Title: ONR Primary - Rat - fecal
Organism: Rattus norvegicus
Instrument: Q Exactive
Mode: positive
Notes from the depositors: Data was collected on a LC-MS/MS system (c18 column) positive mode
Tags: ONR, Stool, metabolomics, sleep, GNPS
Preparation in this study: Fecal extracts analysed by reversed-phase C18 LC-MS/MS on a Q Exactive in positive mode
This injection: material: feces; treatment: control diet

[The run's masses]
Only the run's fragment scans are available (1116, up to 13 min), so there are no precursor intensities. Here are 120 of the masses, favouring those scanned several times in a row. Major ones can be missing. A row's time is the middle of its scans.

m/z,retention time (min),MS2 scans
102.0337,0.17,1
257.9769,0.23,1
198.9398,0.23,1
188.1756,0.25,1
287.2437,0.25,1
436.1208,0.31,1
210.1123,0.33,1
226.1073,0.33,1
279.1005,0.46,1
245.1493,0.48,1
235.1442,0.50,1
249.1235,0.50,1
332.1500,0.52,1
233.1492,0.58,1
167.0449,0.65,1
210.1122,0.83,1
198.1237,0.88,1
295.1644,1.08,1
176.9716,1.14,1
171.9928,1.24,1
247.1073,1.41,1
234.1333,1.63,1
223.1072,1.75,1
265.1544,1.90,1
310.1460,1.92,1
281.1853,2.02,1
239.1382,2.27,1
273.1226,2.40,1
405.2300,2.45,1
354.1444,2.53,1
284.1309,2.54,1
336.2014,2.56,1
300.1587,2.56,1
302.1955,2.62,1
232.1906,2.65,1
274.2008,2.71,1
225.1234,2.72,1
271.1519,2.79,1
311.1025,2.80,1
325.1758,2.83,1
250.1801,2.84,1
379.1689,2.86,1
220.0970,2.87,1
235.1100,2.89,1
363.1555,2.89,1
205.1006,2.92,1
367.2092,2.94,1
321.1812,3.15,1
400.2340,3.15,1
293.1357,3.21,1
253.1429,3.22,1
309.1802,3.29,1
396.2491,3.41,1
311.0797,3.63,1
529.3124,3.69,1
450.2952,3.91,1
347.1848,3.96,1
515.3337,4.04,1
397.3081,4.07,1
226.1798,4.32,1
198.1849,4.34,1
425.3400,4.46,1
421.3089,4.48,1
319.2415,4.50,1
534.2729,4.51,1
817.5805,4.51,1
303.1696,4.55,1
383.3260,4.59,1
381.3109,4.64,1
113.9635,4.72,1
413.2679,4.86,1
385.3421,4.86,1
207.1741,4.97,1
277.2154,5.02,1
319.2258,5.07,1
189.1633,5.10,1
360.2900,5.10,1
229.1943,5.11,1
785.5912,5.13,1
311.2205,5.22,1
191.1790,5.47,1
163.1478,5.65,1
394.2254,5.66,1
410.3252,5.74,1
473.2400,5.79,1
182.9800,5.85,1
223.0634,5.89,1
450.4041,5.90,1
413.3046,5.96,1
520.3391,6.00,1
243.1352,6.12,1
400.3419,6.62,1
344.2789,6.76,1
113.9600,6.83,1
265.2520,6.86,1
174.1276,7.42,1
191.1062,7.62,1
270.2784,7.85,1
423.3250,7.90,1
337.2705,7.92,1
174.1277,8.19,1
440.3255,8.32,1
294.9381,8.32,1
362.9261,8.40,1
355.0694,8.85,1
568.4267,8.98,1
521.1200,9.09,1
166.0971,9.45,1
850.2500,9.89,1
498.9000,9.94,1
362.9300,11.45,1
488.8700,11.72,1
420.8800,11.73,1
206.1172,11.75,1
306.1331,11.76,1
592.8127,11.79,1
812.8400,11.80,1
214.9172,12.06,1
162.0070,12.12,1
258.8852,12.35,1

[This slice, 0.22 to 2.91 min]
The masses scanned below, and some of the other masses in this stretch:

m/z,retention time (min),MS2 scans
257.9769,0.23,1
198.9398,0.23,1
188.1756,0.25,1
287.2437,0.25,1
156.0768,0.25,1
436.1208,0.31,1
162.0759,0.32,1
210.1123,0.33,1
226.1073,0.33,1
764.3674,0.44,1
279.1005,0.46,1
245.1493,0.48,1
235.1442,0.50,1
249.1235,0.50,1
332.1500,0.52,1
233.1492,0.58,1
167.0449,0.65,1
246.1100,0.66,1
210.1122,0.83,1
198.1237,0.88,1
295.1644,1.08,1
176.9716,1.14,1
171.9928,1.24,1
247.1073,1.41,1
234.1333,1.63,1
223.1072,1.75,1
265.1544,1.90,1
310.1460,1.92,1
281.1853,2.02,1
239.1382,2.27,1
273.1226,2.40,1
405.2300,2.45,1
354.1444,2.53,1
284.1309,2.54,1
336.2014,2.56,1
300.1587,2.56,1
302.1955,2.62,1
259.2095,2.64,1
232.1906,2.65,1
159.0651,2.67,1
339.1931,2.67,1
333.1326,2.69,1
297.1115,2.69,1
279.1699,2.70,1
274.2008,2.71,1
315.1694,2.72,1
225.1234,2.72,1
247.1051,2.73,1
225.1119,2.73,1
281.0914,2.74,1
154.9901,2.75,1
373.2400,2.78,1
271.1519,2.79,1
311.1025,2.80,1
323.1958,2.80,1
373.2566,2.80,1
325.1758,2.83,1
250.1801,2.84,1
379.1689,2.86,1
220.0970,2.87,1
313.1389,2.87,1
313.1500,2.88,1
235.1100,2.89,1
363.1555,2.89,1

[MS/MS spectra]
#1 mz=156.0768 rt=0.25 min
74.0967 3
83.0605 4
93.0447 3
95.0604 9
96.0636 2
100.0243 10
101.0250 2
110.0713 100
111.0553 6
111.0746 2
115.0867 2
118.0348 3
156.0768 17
Formula C6H9N3O2, ion [M+H]+. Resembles histidine (NC(Cc1cnc[nH]1)C(=O)O) but not peak for peak; possibly an isomer. (Organic acids and derivatives > Carboxylic acids and derivatives).
Peak assignments: 83.0605 = C4H7N2+ (loss of C2H3NO2); 93.0447 = C5H5N2+ (loss of CH5NO2); 95.0604 = C5H7N2+ (loss of CH3NO2); 110.0713 = C5H8N3+ (loss of CH2O2); 156.0768 = C6H10N3O2+ (precursor)

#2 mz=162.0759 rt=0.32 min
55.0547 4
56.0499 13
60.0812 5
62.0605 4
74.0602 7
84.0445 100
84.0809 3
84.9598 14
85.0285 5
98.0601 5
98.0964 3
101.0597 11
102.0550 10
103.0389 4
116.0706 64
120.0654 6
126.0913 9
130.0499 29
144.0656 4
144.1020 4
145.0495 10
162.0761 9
C6H11NO4, [M+H]+: Glutamic acid gamma methyl ester or an isomer (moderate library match). COC(=O)CCC(N)C(=O)O.
Peak assignments: 56.0499 = C3H6N+; 84.0445 = C4H6NO+ (loss of C2H6O3); 85.0285 = C4H5O2+ (loss of C2H7NO2); 98.0601 = C5H8NO+ (loss of CH2O2 + H2O); 102.0550 = C4H8NO2+ (loss of C2H4O2); 103.0389 = C4H7O3+ (loss of C2H5NO); 116.0706 = C5H10NO2+ (loss of CH2O2); 130.0499 = C5H8NO3+ (loss of CH4O); 144.0656 = C6H10NO3+ (loss of H2O); 145.0495 = C6H9O4+ (loss of NH3); 162.0761 = C6H12NO4+ (precursor)

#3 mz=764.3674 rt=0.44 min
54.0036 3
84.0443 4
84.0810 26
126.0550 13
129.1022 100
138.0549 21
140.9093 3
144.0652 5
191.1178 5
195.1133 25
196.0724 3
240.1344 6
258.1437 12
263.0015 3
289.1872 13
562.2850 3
By mass alone: 138.0549 C7H8NO2+, 129.1022 C6H13N2O+, 126.0550 C6H8NO2+, 84.0810 C5H10N+. Possible markers: 84.0810 (lysine or pipecolate immonium).

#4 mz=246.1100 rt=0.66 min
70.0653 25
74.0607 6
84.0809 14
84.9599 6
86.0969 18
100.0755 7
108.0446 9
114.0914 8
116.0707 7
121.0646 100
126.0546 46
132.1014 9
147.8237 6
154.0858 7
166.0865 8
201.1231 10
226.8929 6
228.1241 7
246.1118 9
The ion is C14H16NO3+.
Peak assignments: 70.0653 = C4H8N+; 74.0607 = C3H8NO+; 84.0809 = C5H10N+; 100.0755 = C5H10NO+; 108.0446 = C6H6NO+; 114.0914 = C6H12NO+; 116.0707 = C5H10NO2+; 121.0646 = C8H9O+; 126.0546 = C6H8NO2+; 154.0858 = C8H12NO2+ (loss of C6H4O); 166.0865 = C9H12NO2+ (loss of C5H4O); 246.1118 = C14H16NO3+ (precursor)

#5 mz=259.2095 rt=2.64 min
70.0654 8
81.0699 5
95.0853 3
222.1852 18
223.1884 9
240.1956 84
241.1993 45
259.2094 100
Losses from the precursor: H2O to 241.1993.

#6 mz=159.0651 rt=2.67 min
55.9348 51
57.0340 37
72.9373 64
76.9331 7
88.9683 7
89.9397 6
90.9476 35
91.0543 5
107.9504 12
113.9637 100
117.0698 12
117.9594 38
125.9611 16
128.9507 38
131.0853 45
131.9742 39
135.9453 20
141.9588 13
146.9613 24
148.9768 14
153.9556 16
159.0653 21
Ion formula probably C7H11O4+. A better scan would help confirm this. Much of the strong signal is not assigned to this ion.

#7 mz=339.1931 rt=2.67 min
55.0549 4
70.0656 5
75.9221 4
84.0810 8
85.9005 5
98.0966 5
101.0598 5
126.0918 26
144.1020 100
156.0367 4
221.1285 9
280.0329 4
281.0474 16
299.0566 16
By mass alone: 144.1020 C7H14NO2+, 126.0918 C7H12NO+, 101.0598 C5H9O2+, 84.0810 C5H10N+, 70.0656 C4H8N+.

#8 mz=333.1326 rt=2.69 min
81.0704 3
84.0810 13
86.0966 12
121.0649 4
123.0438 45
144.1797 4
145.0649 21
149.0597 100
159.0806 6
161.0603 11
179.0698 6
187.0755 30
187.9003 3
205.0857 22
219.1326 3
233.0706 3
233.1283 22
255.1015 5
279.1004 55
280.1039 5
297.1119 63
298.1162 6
Losses from the precursor: 2 H2O to 297.1119, 3 H2O to 279.1004, C6H10O4 to 187.0755. By mass alone: 123.0438 C7H7O2+, 86.0966 C5H12N+, 84.0810 C5H10N+.

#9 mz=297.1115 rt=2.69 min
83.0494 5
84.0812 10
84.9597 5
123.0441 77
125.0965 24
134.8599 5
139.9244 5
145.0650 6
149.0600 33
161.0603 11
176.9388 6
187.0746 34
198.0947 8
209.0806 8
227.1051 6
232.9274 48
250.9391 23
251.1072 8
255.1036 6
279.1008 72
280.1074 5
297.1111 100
Losses from the precursor: H2O to 279.1008, CH2O2 to 251.1072. By mass alone: 125.0965 C8H13O+, 123.0441 C7H7O2+, 84.0812 C5H10N+, 83.0494 C5H7O+.

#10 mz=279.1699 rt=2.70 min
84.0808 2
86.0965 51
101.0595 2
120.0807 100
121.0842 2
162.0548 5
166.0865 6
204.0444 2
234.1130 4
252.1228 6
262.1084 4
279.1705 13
[M+H]+ of C15H22N2O3; probably H-Leu-Phe-OH, CC(C)CC(N)C(=O)NC(Cc1ccccc1)C(=O)O or a near isomer. Likely class: Carboxylic acids and derivatives.
Peak assignments: 86.0965 = C5H12N+; 120.0807 = C8H10N+; 162.0548 = C9H8NO2+; 166.0865 = C9H12NO2+; 234.1130 = C13H16NO3+ (loss of C2H7N); 279.1705 = C15H23N2O3+ (precursor)
Chance of each structure for C15H22N2O3 [M+H]+: H-Leu-Phe-OH, CC(C)CC(N)C(=O)NC(Cc1ccccc1)C(=O)O (0.41); H-Ile-Phe, CCC(C)C(N)C(=O)NC(Cc1ccccc1)C(=O)O (0.06); none of these (0.53)

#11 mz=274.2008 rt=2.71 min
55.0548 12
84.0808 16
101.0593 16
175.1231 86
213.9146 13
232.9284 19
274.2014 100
The ion is C14H28NO4+. A better scan would help confirm this.

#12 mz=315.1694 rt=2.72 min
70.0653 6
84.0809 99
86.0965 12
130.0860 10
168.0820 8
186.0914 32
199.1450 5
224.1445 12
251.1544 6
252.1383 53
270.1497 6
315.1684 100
Ranked ion formulas (unconfirmed): C18H23N2O3+ 0.88. If right, neutral C18H22N2O3, [M+H]+. Assuming C18H23N2O3+: assigned product ions: 270.1497 C17H20NO2+, 252.1383 C17H18NO+, 251.1544 C17H19N2+, 199.1450 C10H19N2O2+, 186.0914 C12H12NO+, 130.0860 C6H12NO2+, 86.0965 C5H12N+, 84.0809 C5H10N+, 70.0653 C4H8N+.

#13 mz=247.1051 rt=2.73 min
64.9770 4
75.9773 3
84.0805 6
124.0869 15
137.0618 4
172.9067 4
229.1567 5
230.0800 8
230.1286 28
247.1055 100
The ion is C11H16N2NaO3+. This ion alone may not settle the call.

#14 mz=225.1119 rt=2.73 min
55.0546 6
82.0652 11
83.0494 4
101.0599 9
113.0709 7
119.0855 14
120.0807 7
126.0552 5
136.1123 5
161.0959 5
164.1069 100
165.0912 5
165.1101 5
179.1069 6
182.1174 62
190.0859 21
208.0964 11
The ion is C12H17O4+. This ion alone may not settle the call. Much of the strong signal is not assigned to this ion.

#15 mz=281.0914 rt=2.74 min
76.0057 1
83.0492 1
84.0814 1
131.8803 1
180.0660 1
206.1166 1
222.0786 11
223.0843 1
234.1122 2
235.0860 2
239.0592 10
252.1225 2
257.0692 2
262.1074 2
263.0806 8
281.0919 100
Ion formula probably C16H13N2O3+. A better scan would help confirm this.

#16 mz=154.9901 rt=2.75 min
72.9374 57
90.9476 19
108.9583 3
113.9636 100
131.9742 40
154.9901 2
Reads as inorganic or metal-containing ion.

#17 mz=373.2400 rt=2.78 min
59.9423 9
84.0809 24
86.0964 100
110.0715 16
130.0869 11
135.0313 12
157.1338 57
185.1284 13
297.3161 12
By mass alone: 157.1338 C8H17N2O+, 130.0869 C6H12NO2+, 86.0964 C5H12N+, 84.0809 C5H10N+. Possible markers: 86.0964 (leucine or isoleucine immonium), 84.0809 (lysine or pipecolate immonium).

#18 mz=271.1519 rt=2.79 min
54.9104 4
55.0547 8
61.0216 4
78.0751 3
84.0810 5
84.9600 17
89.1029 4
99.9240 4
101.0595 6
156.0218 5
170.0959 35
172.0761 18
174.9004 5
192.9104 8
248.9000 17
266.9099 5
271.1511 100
Reads as inorganic or metal-containing ion. A better scan would help confirm this.

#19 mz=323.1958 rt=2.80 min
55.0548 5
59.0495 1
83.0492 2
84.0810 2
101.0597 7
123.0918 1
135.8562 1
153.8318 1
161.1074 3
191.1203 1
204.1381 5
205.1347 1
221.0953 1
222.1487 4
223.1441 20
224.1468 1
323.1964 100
Ranked ion formulas (unconfirmed): C17H27N2O4+ 0.87. Assuming C17H27N2O4+: peaks explained: 223.1441 C12H19N2O2+, 222.1487 C13H20NO2+, 204.1381 C13H18NO+, 161.1074 C10H13N2+, 101.0597 C5H9O2+, 84.0810 C5H10N+, 83.0492 C5H7O+, 55.0548 C4H7+.

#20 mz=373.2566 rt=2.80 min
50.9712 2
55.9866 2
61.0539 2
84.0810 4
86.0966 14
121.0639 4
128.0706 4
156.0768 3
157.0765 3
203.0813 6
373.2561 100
By mass alone: 157.0765 C10H9N2+, 156.0768 C6H10N3O2+, 128.0706 C6H10NO2+, 86.0966 C5H12N+, 84.0810 C5H10N+. Possible markers: 86.0966 (leucine or isoleucine immonium), 84.0810 (lysine or pipecolate immonium).

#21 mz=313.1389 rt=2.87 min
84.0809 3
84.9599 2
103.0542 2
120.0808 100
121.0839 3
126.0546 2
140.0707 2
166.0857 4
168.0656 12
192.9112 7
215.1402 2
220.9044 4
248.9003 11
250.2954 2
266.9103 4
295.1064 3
Ion formula probably C14H21N2O6+.
Peak assignments: 120.0808 = C8H10N+; 166.0857 = C9H12NO2+; 168.0656 = C8H10NO3+

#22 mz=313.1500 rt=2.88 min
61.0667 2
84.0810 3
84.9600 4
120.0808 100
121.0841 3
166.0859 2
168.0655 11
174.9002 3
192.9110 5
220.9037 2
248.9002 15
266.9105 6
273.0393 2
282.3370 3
Ranked ion formulas (unconfirmed): C13H21N4O5+ 0.13. By mass alone: 168.0655 C8H10NO3+, 120.0808 C8H10N+. Possible markers: 120.0808 (phenylalanine immonium).

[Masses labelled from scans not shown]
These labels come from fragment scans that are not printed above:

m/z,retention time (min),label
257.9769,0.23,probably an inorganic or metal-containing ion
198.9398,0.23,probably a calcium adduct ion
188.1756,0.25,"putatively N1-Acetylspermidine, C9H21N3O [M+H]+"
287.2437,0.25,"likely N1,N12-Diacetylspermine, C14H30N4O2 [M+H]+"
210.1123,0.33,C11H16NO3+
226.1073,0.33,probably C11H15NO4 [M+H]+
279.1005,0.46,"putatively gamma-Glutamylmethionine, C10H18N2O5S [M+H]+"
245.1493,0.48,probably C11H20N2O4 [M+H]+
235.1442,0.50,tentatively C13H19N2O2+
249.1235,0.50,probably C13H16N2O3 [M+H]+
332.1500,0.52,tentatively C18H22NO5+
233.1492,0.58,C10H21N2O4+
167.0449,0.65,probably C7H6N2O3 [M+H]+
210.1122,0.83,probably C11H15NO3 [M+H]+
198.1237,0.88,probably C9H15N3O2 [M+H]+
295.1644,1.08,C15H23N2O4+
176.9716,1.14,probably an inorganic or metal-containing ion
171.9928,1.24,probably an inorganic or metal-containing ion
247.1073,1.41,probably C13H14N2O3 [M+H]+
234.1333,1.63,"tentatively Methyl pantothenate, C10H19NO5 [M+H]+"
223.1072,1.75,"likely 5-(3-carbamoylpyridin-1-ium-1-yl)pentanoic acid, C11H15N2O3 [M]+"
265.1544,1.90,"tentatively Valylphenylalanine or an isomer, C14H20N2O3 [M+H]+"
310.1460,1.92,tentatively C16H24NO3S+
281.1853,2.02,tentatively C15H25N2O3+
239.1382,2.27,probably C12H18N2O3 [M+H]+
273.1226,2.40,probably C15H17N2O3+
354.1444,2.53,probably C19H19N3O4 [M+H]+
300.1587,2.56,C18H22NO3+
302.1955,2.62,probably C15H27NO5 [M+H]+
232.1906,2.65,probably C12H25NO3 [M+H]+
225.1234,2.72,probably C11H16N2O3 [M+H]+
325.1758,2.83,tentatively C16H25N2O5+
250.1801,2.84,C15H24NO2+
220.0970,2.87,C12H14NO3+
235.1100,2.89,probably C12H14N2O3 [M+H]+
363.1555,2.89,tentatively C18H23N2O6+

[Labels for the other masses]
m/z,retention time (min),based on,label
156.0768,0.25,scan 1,"tentatively histidine or an isomer, C6H9N3O2 [M+H]+"
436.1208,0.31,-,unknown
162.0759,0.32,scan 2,"tentatively Glutamic acid gamma methyl ester or an isomer, C6H11NO4 [M+H]+"
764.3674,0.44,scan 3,unknown
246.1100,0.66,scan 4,C14H16NO3+
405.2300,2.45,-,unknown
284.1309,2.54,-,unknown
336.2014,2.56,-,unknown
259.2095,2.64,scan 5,unknown
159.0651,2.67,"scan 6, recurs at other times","tentatively C7H11O4+ (the spectrum may be mixed) (perhaps background, or a peak's tail)"
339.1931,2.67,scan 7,unknown
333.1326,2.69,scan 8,unknown
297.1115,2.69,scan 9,unknown
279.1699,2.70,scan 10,"likely H-Leu-Phe-OH or an isomer, C15H22N2O3 [M+H]+"
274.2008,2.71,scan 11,probably C14H28NO4+
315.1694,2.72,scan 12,unknown
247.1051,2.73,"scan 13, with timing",probably [M+Na]+ of the molecule that gives 225.1234 (C11H16N2O3)
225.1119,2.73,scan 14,probably C12H17O4+ (the spectrum may be mixed)
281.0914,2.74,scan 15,tentatively C16H13N2O3+
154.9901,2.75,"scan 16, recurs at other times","probably an inorganic or metal-containing ion (perhaps background, or a peak's tail)"
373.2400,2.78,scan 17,unknown
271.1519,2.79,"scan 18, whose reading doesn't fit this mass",unknown
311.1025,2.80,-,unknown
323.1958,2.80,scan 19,unknown
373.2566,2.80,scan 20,unknown
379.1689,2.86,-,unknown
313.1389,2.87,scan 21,tentatively C14H21N2O6+
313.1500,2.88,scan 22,unknown

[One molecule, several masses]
- At 2.72 min, 2 masses probably come from one molecule, C11H16N2O3: 225.1234 [M+H]+ and 247.1051 [M+Na]+.